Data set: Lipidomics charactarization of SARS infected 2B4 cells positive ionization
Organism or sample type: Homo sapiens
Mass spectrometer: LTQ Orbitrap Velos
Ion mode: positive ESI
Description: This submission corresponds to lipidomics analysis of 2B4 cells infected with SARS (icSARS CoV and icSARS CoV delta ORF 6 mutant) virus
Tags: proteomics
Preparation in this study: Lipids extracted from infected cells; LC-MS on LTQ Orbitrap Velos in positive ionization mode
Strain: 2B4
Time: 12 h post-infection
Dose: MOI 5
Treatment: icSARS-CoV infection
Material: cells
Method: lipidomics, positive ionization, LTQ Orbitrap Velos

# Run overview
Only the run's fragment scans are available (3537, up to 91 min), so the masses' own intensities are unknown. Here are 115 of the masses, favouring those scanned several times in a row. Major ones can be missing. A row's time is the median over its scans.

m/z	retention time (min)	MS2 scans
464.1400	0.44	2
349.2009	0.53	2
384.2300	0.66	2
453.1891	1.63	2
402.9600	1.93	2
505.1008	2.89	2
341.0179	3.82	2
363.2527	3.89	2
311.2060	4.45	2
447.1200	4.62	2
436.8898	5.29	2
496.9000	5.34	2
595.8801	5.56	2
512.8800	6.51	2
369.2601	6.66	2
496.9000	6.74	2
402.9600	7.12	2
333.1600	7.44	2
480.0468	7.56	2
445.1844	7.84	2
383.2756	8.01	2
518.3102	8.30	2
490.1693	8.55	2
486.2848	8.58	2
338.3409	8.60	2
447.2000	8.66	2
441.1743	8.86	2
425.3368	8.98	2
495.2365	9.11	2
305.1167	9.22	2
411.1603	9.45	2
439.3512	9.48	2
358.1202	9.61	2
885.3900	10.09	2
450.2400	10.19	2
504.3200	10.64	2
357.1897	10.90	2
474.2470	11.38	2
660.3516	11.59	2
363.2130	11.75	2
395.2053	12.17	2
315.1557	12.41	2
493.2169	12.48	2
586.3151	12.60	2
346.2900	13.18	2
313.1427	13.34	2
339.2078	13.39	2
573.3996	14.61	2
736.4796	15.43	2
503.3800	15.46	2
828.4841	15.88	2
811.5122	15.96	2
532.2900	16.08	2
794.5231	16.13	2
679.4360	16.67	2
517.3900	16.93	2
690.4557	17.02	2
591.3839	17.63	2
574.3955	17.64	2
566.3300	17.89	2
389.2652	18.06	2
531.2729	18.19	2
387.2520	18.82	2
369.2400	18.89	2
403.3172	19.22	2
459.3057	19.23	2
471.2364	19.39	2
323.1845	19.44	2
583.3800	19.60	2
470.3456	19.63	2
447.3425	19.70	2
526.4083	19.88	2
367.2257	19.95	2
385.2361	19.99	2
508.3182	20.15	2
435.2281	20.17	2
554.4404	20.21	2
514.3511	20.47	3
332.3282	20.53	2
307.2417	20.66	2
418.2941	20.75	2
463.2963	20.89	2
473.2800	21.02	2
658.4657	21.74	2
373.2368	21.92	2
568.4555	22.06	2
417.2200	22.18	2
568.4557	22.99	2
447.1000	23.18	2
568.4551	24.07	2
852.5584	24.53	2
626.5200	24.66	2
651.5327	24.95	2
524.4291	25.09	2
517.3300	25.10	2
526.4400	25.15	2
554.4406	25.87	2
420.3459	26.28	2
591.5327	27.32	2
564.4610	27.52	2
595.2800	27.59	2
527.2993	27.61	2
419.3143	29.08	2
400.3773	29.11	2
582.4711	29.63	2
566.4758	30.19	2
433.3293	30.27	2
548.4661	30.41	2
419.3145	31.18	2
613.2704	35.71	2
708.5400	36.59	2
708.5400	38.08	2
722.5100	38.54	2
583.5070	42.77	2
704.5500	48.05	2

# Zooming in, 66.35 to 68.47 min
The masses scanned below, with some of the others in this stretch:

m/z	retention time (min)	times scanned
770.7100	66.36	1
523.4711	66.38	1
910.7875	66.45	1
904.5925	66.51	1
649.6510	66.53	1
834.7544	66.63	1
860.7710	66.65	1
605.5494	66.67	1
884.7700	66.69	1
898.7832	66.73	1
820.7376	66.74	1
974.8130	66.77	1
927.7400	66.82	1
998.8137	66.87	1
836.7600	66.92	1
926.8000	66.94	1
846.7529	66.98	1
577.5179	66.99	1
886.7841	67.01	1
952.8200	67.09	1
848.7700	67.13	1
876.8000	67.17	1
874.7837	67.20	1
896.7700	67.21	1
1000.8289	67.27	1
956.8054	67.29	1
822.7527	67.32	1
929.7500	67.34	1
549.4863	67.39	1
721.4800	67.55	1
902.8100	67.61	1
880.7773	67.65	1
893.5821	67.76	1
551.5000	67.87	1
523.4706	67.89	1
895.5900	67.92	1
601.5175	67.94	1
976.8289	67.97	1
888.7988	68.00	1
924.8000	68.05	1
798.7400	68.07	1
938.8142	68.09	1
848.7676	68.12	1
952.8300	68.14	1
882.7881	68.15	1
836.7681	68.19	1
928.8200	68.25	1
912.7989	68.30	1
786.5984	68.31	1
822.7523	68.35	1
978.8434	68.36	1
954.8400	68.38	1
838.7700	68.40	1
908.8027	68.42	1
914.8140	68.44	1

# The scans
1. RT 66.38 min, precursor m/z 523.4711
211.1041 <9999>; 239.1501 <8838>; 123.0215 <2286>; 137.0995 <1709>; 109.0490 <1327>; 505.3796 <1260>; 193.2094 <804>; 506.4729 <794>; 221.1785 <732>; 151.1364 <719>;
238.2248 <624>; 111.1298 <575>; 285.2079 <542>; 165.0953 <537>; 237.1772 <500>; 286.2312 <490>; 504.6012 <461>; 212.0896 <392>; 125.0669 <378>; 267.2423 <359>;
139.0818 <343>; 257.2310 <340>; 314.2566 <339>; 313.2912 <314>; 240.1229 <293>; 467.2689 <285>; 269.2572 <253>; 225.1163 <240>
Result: Best ion formula, uncertain: C33H63O4+. A better scan would help confirm this.

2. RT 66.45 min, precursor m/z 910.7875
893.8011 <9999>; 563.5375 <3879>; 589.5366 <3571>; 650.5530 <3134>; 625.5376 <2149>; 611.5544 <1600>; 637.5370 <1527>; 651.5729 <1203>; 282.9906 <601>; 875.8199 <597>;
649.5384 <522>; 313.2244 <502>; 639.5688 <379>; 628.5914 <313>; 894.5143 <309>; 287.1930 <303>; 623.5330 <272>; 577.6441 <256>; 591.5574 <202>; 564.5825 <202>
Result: Best ion formula, uncertain: C58H104NO6+.
Peak assignments:
563.5375 C37H71O3+
625.5376 C38H73O6+
637.5370 C39H73O6+
649.5384 C40H73O6+
650.5530 C43H72NO3+
651.5729 C44H75O3+

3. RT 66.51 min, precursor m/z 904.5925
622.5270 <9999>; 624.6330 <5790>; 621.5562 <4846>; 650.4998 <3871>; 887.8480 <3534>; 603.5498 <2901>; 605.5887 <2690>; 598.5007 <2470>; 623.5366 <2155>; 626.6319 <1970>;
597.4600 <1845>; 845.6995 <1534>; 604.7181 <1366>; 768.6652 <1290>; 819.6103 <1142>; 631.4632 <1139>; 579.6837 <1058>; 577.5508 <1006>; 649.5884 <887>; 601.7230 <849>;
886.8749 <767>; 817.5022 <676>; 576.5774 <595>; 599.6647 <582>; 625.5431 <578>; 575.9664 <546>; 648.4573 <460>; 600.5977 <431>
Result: Best ion formula, uncertain: C47H87NO13P+. A better scan would help confirm this.
Peak assignments:
577.5508 C38H73O3+
598.5007 C35H68NO6+
648.4573 C34H67NO8P+
650.4998 C38H68NO7+

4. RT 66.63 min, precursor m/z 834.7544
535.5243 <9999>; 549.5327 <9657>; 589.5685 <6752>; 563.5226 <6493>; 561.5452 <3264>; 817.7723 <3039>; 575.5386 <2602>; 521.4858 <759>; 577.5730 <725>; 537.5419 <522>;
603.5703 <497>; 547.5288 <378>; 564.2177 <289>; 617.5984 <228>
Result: The ion is C52H100NO6+. A better scan would help confirm this.

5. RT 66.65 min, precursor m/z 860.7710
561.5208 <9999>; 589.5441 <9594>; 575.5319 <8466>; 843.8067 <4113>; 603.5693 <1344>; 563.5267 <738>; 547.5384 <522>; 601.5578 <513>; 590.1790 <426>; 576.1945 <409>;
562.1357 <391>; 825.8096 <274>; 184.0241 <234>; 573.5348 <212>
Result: The ion is C54H102NO6+. Likely class: Glycerolipids. A better scan would help confirm this.
Peak assignments:
561.5208 C37H69O3+
589.5441 C38H71NO3+•
601.5578 C40H73O3+
603.5693 C40H75O3+

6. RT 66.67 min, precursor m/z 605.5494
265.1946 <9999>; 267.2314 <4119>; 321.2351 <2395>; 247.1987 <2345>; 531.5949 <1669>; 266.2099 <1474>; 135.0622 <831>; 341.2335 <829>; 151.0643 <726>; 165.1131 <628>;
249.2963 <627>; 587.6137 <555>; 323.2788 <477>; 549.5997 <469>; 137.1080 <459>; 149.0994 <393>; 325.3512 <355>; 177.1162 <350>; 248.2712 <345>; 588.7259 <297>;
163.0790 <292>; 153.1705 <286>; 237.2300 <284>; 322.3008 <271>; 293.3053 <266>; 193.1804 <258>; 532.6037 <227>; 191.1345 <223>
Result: Ion C39H73O4+, likely [M+H-H2O]+ of C39H74O5; structure open. Likely class: Glycerolipids. A better scan would help confirm this.
Peak assignments:
265.1946 C20H25+
267.2314 C17H31O2+

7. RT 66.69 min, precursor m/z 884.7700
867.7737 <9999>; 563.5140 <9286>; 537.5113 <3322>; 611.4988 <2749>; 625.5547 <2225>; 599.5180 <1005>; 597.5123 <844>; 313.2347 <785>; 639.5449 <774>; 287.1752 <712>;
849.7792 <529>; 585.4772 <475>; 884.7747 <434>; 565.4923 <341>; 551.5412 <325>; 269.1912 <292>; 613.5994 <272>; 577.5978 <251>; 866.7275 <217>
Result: Best ion formula, uncertain: C56H102NO6+. A better scan would help confirm this.
Peak assignments:
313.2347 C18H33O4+
563.5140 C40H67O+
611.4988 C40H67O4+
625.5547 C42H73O3+
884.7747 C56H102NO6+ (precursor)

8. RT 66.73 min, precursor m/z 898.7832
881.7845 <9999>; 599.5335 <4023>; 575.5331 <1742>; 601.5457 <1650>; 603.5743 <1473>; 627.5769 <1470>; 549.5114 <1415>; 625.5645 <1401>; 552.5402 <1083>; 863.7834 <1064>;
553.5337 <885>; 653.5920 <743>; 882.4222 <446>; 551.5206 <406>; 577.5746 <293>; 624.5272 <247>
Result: The ion is C57H104NO6+. Likely class: Glycerolipids. A better scan would help confirm this.
Peak assignments:
551.5206 C39H67O+
553.5337 C39H69O+
601.5457 C39H71NO3+•
881.7845 C57H103NO5+•

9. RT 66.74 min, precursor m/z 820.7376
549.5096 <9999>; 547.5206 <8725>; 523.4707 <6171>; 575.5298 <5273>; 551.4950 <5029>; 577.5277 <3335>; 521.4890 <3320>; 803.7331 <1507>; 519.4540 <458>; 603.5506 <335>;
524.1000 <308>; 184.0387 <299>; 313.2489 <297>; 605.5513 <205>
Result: Best ion formula, uncertain: C51H98NO6+.
Peak assignments:
521.4890 C34H65O3+
523.4707 C33H63O4+
575.5298 C37H69NO3+•
803.7331 C51H97NO5+•

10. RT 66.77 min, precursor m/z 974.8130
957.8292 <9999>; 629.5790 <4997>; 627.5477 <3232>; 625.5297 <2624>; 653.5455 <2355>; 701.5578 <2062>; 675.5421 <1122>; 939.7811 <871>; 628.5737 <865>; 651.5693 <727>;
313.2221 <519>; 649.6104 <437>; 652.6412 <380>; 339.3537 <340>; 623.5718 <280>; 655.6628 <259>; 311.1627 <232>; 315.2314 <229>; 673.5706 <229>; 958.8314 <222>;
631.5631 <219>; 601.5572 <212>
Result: Best ion formula, uncertain: C63H108NO6+.

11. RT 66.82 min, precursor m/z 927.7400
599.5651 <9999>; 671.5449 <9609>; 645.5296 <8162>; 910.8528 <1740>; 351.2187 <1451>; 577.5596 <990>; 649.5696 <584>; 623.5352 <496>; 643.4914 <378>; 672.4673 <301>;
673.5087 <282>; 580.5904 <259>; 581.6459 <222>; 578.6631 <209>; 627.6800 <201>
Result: The ion is C59H100NaO6+. A better scan would help confirm this.

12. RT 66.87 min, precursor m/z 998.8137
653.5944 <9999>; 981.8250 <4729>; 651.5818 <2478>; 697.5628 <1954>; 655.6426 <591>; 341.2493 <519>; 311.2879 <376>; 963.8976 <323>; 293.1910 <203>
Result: Best ion formula, uncertain: C65H108NO6+. A better scan would help confirm this.
Peak assignments:
341.2493 C23H33O2+
651.5818 C48H75+
697.5628 C44H75NO5+•

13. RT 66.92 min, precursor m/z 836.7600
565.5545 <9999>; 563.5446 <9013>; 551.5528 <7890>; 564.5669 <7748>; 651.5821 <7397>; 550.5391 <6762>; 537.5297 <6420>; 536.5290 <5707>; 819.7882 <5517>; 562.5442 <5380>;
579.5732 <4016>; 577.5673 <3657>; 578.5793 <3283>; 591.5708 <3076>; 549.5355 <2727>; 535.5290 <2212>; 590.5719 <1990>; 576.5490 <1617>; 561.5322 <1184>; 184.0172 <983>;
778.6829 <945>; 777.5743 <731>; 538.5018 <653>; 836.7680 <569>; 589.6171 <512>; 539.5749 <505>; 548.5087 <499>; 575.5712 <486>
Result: Best ion formula, uncertain: C52H100NO6+. What was isolated is the M+2 isotope of that ion.

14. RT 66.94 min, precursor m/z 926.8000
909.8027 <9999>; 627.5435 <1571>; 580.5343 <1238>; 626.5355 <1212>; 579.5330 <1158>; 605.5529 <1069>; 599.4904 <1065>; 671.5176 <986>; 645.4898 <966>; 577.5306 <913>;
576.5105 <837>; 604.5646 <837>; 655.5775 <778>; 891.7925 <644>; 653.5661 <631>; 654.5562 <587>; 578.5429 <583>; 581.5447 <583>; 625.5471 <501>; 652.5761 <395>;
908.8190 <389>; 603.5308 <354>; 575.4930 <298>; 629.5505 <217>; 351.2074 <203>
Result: Tentatively the lipid HexCer 49:1;O3 (C55H107NO9, [M+H]+).
Peak assignments:
579.5330 C37H71O4+
599.4904 C35H67O7+
604.5646 C39H74NO3+
605.5529 C39H73O4+
626.5355 C37H72NO6+
645.4898 C36H69O9+
653.5661 C40H77O6+

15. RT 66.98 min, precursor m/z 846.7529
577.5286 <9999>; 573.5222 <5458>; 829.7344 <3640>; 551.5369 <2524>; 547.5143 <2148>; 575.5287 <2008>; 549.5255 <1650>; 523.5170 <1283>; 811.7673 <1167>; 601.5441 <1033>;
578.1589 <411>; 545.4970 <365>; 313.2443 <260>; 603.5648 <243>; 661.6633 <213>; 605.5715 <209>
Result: Best ion formula, uncertain: C53H100NO6+.

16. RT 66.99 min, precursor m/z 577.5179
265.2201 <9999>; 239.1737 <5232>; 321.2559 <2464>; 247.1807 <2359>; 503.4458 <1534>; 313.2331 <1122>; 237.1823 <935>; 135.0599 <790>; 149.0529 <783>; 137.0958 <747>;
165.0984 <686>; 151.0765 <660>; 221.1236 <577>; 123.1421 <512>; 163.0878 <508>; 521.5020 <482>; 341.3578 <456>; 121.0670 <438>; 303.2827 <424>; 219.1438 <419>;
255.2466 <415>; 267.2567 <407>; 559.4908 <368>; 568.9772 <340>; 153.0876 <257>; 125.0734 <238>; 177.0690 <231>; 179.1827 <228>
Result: Best ion formula, uncertain: C37H69O4+. Much of the strong signal is not assigned to this ion.

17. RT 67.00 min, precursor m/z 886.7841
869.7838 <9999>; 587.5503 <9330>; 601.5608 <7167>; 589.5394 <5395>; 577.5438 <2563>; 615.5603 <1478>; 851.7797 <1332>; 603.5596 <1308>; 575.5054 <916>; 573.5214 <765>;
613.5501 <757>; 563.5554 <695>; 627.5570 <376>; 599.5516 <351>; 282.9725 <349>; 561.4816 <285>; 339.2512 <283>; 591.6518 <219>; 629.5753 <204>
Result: Best ion formula, uncertain: C56H104NO6+. A better scan would help confirm this.
Peak assignments:
563.5554 C41H71+
573.5214 C38H69O3+
575.5054 C37H67O4+
589.5394 C35H73O6+
603.5596 C39H73NO3+•
613.5501 C41H73O3+
615.5603 C40H73NO3+•
869.7838 C56H103NO5+•

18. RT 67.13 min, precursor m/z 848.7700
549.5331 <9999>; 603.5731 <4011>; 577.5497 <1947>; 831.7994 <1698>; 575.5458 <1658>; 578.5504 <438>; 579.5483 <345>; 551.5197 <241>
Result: The ion is C53H102NO6+. A better scan would help confirm this.

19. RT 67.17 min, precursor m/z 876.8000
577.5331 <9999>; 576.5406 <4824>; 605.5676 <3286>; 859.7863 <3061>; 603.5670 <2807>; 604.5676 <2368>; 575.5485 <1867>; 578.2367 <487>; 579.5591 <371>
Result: Best ion formula, uncertain: C55H106NO6+. A better scan would help confirm this.

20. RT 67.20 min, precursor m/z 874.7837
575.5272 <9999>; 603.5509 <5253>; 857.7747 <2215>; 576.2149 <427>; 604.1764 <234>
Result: The ion is C55H104NO6+. Likely class: Glycerolipids. A better scan would help confirm this.
Peak assignments:
603.5509 C36H75O6+

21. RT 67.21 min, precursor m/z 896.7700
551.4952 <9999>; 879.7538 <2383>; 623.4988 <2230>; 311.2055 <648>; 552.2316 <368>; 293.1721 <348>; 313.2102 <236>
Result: The ion is C57H102NO6+. A better scan would help confirm this.

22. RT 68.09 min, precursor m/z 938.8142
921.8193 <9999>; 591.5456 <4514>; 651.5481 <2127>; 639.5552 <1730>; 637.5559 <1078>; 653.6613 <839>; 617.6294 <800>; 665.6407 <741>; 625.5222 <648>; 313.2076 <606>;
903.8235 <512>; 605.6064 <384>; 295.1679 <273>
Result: The ion is C60H108NO6+. Likely class: Glycerolipids.
Peak assignments:
591.5456 C42H71O+
625.5222 C41H69O4+
637.5559 C43H73O3+
639.5552 C39H75O6+
653.6613 C46H85O+
665.6407 C43H85O4+
921.8193 C60H107NO5+•

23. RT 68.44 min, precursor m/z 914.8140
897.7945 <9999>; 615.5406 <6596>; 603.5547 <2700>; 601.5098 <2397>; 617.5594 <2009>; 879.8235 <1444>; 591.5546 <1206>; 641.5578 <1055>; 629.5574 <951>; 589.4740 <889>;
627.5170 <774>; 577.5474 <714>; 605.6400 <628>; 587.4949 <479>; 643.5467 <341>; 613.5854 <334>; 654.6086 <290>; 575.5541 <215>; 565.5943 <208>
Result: The ion is C58H108NO6+. Likely class: Glycerolipids.
Peak assignments:
601.5098 C38H67NO4+•
603.5547 C36H75O6+
897.7945 C58H105O6+

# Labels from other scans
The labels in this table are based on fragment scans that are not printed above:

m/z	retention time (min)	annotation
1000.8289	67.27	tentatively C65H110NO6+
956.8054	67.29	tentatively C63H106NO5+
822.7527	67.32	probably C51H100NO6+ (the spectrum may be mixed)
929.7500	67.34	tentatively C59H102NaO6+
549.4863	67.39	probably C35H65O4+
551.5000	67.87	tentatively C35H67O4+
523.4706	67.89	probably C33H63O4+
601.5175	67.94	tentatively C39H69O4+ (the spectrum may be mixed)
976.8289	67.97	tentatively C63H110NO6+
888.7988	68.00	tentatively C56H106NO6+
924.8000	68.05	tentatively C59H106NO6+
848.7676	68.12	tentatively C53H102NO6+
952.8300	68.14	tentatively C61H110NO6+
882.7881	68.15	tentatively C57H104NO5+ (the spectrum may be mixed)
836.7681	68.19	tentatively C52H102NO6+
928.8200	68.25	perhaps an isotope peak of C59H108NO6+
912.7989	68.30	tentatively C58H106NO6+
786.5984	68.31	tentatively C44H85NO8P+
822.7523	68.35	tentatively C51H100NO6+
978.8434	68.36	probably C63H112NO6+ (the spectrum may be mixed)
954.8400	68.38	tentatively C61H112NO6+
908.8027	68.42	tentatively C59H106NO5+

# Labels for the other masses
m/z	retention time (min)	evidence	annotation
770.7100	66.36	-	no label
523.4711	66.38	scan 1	tentatively C33H63O4+
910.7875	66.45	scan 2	tentatively C58H104NO6+
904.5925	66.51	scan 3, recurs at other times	tentatively C47H87NO13P+ (perhaps background, or a peak's tail)
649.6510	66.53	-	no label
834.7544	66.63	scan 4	probably C52H100NO6+
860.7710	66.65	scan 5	probably C54H102NO6+
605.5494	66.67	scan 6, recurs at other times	probably C39H74O5 [M+H-H2O]+ (perhaps background, or a peak's tail)
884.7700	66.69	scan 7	tentatively C56H102NO6+
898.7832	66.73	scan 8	probably C57H104NO6+
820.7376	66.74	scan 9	tentatively C51H98NO6+
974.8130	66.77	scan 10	tentatively C63H108NO6+
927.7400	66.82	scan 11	probably C59H100NaO6+
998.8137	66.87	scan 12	tentatively C65H108NO6+
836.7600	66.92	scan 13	perhaps an isotope peak of C52H100NO6+
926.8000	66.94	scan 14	tentatively HexCer 49:1;O3, C55H107NO9 [M+H]+
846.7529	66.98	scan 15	tentatively C53H100NO6+
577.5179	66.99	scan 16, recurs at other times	tentatively C37H69O4+ (the spectrum may be mixed) (perhaps background, or a peak's tail)
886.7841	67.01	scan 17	tentatively C56H104NO6+
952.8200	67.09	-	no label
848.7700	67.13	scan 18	probably C53H102NO6+
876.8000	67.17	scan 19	tentatively C55H106NO6+
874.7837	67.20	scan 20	probably C55H104NO6+
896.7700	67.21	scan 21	probably C57H102NO6+
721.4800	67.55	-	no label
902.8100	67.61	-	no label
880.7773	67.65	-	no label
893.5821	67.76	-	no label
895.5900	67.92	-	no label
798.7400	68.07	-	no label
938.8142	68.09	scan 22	C60H108NO6+
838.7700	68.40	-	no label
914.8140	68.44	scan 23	C58H108NO6+